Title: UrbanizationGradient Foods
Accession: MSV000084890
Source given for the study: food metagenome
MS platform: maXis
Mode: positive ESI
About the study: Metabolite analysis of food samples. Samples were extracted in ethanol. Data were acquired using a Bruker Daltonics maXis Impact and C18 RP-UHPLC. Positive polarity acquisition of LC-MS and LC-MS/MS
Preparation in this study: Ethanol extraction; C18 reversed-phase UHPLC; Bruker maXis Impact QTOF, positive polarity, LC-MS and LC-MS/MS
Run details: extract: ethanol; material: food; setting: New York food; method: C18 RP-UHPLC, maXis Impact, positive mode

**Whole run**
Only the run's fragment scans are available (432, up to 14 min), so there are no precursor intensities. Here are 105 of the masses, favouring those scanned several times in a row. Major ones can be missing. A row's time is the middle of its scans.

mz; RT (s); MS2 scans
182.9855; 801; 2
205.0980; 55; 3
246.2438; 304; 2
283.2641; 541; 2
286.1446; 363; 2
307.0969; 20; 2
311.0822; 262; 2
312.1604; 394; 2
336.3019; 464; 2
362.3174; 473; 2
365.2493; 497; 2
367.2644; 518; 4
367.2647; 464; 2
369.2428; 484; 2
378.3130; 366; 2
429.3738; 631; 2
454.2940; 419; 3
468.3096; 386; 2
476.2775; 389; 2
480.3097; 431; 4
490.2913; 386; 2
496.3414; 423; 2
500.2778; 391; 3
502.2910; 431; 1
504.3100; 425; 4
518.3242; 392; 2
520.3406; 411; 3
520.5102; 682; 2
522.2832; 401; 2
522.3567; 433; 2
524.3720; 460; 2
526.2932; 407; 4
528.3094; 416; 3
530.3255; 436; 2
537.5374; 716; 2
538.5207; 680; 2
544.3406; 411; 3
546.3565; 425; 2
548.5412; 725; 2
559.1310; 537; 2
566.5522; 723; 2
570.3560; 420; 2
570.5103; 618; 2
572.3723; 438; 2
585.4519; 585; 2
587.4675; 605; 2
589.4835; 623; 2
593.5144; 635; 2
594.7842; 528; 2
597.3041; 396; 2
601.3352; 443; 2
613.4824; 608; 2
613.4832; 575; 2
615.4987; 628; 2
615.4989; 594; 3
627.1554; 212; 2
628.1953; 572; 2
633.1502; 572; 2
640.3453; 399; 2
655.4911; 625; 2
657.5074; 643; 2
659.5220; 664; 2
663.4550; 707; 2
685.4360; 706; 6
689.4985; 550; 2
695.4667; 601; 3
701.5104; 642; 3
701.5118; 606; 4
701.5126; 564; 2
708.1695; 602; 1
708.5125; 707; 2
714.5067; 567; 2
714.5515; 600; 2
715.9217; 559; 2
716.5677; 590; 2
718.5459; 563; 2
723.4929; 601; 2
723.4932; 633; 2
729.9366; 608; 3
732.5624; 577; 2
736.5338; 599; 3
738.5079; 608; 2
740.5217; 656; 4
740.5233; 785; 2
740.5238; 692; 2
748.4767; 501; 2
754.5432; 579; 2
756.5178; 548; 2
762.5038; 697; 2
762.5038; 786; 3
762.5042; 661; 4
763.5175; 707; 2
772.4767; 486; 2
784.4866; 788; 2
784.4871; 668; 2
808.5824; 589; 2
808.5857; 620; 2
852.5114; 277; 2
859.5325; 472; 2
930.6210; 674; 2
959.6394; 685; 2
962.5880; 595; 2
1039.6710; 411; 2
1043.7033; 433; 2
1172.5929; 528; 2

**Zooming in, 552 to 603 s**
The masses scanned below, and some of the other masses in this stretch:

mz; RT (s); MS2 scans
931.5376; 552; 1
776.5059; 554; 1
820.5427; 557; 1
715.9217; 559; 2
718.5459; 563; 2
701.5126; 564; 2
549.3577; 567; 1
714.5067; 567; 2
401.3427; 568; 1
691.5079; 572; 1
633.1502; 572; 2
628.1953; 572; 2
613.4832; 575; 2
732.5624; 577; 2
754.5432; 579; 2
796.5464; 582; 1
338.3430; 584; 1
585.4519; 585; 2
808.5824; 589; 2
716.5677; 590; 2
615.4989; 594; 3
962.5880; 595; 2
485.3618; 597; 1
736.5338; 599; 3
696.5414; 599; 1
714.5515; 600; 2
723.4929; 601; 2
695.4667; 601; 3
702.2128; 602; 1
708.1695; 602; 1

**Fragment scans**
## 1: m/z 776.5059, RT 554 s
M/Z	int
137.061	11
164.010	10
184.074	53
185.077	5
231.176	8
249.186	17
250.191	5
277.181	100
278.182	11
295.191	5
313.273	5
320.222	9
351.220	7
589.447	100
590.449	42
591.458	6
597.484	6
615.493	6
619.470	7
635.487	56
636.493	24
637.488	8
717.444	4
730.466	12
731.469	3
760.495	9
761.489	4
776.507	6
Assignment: Tentative composition C40H75NO11P+. (p = 0.57).
Peaks: 137.061: C8H9O2+ | 184.074: C5H15NO4P+ | 231.176: C16H23O+ | 249.186: C16H25O2+ | 277.181: C17H25O3+ | 351.220: C20H31O5+ | 591.458: C36H64O4P+ | 615.493: C39H68O3P+ | 635.487: C38H68O5P+ | 776.507: C40H75NO11P+ precursor

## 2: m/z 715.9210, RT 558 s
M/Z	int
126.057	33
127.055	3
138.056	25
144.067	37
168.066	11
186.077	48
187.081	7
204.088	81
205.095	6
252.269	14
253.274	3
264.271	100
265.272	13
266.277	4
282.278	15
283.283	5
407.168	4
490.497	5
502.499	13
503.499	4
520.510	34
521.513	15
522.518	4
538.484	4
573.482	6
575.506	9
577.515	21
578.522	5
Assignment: Fragments with one fitting formula: 144.067 C6H10NO3+, 126.057 C6H8NO2+.

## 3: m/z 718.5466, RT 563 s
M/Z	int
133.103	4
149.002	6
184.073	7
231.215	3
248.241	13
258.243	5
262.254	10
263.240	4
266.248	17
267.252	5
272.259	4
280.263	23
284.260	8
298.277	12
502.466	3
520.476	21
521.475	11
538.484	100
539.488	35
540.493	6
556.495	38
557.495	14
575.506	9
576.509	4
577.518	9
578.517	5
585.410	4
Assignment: Tentatively the lipid HexCer 33:1;O4 (C39H75NO10, [M+H]+). (p = 0.61).
Peaks: 258.243: C15H32NO2+ | 262.254: C18H32N+ | 284.260: C17H34NO2+ | 298.277: C18H36NO2+ | 520.476: C33H62NO3+ | 521.475: C37H61O+ | 538.484: C33H64NO4+ | 556.495: C33H66NO5+ | 557.495: C37H65O3+ | 575.506: C37H67O4+ | 578.517: C36H68NO4+

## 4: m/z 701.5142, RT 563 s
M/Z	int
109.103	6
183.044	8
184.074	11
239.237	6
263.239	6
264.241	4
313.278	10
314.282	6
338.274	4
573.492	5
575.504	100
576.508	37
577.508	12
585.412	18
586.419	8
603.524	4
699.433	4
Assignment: Tentative composition C39H74O8P+. Another ion of the same compound would help confirm this. (p = 0.63).
Peaks: 263.239: C18H31O+ | 573.492: C37H65O4+ | 575.504: C37H67O4+ | 585.412: C36H58O4P+

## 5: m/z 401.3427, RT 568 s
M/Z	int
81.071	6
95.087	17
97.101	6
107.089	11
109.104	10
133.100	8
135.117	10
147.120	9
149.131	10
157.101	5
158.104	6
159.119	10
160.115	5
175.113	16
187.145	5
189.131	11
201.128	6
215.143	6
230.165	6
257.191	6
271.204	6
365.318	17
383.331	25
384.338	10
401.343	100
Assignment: C27H45O2+; most likely C27H44O2 as [M+H]+. No structure assigned.

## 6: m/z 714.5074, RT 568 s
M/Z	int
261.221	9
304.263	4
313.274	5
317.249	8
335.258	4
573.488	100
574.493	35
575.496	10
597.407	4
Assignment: phosphatidylethanolamine; PE 34:3; C39H72NO8P; [M+H]+. Only the total of carbons and double bonds is known.
Peaks: 317.249: C21H33O2+

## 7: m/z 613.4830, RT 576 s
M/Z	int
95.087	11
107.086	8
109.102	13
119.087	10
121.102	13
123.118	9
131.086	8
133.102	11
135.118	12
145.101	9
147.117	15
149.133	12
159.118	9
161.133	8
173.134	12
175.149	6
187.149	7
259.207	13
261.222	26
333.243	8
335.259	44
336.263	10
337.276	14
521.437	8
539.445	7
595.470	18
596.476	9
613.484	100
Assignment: Composition C39H65O5+; not identified further. (p = 1.00). Likely class: Glycerolipids.
Peaks: 107.086: C8H11+ | 109.102: C8H13+ | 119.087: C9H11+ | 121.102: C9H13+ | 123.118: C9H15+ | 131.086: C10H11+ | 133.102: C10H13+ | 135.118: C10H15+ | 147.117: C11H15+ | 149.133: C11H17+ | 159.118: C12H15+ | 161.133: C12H17+ | 173.134: C13H17+ | 175.149: C13H19+ | 187.149: C14H19+ | 259.207: C18H27O+ | 261.222: C18H29O+ | 333.243: C21H33O3+ | 337.276: C21H37O3+ | 521.437: C36H57O2+ loss of C3H8O3 | 613.484: C39H65O5+ precursor

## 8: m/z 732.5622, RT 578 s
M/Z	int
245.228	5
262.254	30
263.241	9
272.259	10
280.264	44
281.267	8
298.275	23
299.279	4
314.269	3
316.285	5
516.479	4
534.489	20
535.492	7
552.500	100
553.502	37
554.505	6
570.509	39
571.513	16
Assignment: Composition C40H78NO10+; not identified further. (p = 0.99). Likely class: Sphingolipids.
Peaks: 245.228: C18H29+ | 262.254: C18H32N+ | 272.259: C16H34NO2+ | 280.264: C18H34NO+ | 298.275: C18H36NO2+

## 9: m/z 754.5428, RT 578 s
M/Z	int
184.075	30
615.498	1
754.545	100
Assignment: Fragments are those of a phosphatidylcholine. Mass fits PC 34:4, C42H76NO8P, as [M+H]+. Only the total of carbons and double bonds is known.
Peaks: 184.075: C5H15NO4P+ | 615.498: C39H68O3P+ | 754.545: C42H77NO8P+ precursor

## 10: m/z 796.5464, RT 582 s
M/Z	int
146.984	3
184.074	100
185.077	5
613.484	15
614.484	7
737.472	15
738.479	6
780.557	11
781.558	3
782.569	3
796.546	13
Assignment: Tentative composition C42H80NNaO9P+. (p = 0.64) Likely class: Glycerophospholipids.

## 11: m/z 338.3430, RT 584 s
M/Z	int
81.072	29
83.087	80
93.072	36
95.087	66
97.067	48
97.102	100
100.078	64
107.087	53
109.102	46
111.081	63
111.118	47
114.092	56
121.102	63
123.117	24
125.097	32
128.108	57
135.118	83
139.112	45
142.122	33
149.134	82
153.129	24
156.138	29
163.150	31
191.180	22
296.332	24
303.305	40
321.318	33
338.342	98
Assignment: C22H44NO+; most likely C22H43NO as [M+H]+. No structure assigned. (p = 0.96). Likely class: Fatty Acyls.
Peaks: 95.087: C7H11+ | 97.102: C7H13+ | 107.087: C8H11+ | 109.102: C8H13+ | 111.081: C7H11O+ | 111.118: C8H15+ | 114.092: C6H12NO+ | 121.102: C9H13+ | 125.097: C8H13O+ | 128.108: C7H14NO+ | 135.118: C10H15+ | 139.112: C9H15O+ | 149.134: C11H17+ | 153.129: C10H17O+ | 163.150: C12H19+ | 303.305: C22H39+ loss of H2O + NH3 | 321.318: C22H41O+ loss of NH3 | 338.342: C22H44NO+ precursor

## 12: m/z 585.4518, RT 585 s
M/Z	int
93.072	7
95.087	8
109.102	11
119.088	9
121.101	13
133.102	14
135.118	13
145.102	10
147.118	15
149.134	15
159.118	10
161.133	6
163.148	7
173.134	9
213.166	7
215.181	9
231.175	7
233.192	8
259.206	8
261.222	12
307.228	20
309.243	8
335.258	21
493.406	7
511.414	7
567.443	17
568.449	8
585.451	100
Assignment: Mass differences fit H2O to 567.443. Fragments with one fitting formula: 173.134 C13H17+, 161.133 C12H17+, 159.118 C12H15+, 149.134 C11H17+, 147.118 C11H15+, 145.102 C11H13+, 135.118 C10H15+, 133.102 C10H13+, 121.101 C9H13+, 109.102 C8H13+, 95.087 C7H11+. Tentative formulas, best first: C35H62NaO5+ 0.24.

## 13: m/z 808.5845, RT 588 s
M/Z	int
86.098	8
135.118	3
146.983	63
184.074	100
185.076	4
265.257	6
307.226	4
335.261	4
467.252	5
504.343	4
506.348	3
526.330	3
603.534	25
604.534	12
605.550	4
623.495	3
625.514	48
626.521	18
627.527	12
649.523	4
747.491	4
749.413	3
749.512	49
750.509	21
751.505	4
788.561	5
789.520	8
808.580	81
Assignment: Mass differences fit C3H9N to 749.512. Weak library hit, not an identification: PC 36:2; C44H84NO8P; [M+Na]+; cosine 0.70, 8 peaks.

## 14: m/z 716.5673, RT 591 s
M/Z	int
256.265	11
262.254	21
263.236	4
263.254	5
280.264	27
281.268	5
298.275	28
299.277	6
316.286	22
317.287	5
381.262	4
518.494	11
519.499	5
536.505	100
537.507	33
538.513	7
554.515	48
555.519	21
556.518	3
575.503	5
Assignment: C40H78NO9+; most likely C40H77NO9 as [M+H]+. No structure assigned. (p = 0.99). Likely class: Fatty Acyls.
Peaks: 256.265: C16H34NO+ | 262.254: C18H32N+ | 280.264: C18H34NO+ | 316.286: C18H38NO3+ | 381.262: C29H33+ | 536.505: C34H66NO3+

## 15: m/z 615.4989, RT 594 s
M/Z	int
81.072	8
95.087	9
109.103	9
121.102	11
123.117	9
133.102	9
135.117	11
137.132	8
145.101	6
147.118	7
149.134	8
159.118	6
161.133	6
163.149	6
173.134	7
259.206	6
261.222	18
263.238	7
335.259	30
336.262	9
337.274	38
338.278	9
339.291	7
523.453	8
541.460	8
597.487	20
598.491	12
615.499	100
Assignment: Fragments with one fitting formula: 173.134 C13H17+, 163.149 C12H19+, 161.133 C12H17+, 159.118 C12H15+, 149.134 C11H17+, 147.118 C11H15+, 133.102 C10H13+, 123.117 C9H15+, 121.102 C9H13+, 95.087 C7H11+.

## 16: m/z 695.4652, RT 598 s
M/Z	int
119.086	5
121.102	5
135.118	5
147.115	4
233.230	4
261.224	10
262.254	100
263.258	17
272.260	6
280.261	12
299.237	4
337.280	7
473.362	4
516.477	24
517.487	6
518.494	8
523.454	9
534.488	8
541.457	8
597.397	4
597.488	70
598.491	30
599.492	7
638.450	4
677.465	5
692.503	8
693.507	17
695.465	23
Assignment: Tentative composition C39H68O8P+.

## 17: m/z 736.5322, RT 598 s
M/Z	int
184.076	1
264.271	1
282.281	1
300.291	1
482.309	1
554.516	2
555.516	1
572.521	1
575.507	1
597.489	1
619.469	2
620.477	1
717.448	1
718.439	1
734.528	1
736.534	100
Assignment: [M+H]+ of PC O-34:6, C42H74NO7P (rule-based lipid annotation).
Peaks: 184.076: C5H15NO4P+ | 264.271: C18H34N+ | 282.281: C18H36NO+ | 300.291: C18H38NO2+ | 482.309: C26H45NO5P+ | 554.516: C34H68NO4+ | 555.516: C38H67O2+ | 575.507: C37H67O4+

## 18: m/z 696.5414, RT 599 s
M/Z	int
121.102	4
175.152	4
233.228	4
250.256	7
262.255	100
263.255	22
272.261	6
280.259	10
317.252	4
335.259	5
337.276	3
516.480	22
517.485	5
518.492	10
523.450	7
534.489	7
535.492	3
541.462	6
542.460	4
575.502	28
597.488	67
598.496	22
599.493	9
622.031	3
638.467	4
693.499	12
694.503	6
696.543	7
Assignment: Composition C40H74NO8+; not identified further. Another ion of the same compound would help confirm this.

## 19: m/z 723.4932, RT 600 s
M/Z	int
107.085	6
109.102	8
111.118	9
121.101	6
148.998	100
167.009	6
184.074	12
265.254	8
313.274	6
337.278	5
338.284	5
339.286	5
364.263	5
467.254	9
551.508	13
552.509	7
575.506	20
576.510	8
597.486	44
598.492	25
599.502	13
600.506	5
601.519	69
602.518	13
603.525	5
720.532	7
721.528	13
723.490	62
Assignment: Fragments with one fitting formula: 121.101 C9H13+, 111.118 C8H15+, 109.102 C8H13+.

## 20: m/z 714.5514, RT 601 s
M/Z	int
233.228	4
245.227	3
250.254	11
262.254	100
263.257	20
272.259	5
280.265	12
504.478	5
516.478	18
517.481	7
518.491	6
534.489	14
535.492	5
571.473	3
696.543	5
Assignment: Tentatively the lipid HexCer 34:2;O3 (C40H75NO9, [M+H]+). (p = 0.53).
Peaks: 250.254: C17H32N+ | 262.254: C18H32N+ | 272.259: C16H34NO2+ | 280.265: C18H34NO+ | 696.543: C40H74NO8+ loss of H2O

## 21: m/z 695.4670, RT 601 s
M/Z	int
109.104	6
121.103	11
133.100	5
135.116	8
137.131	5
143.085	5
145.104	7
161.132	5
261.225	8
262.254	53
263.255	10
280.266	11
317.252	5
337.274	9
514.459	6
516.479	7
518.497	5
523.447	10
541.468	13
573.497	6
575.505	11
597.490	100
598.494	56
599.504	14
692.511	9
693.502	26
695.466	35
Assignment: Tentative composition C39H68O8P+.

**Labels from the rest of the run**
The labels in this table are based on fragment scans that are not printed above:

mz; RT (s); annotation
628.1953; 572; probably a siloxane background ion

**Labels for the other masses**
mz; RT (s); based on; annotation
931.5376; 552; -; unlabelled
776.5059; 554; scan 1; tentatively C40H75NO11P+
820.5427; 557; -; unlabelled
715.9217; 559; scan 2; unlabelled
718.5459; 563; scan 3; tentatively HexCer 33:1;O4, C39H75NO10 [M+H]+
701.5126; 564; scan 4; tentatively C39H74O8P+
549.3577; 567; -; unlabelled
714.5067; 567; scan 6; PE 34:3, C39H72NO8P [M+H]+
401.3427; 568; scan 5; probably C27H44O2 [M+H]+
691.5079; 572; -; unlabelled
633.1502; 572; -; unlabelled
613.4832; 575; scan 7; C39H65O5+
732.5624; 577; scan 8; C40H78NO10+
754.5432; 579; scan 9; PC 34:4, C42H76NO8P [M+H]+
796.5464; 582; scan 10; tentatively C42H80NNaO9P+
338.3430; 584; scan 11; probably C22H43NO [M+H]+
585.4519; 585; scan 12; unlabelled
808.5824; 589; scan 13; unlabelled
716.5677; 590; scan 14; probably C40H77NO9 [M+H]+
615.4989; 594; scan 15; unlabelled
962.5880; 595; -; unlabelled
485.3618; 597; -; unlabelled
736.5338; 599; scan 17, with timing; PC O-34:6, C42H74NO7P [M+H]+, though it may just be [M+Na]+ of the molecule that gives 714.5515 (tentatively HexCer 34:2;O3)
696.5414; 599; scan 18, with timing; probably [M+H-H2O]+ of the molecule that gives 714.5515 (tentatively HexCer 34:2;O3)
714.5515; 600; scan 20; tentatively HexCer 34:2;O3, C40H75NO9 [M+H]+
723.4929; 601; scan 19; unlabelled
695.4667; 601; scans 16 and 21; tentatively C39H68O8P+
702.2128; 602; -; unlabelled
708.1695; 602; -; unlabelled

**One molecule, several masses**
- At 600 s, 2 masses probably come from one molecule, tentatively HexCer 34:2;O3 (C40H75NO9): 714.5515 [M+H]+ and 696.5414 [M+H-H2O]+.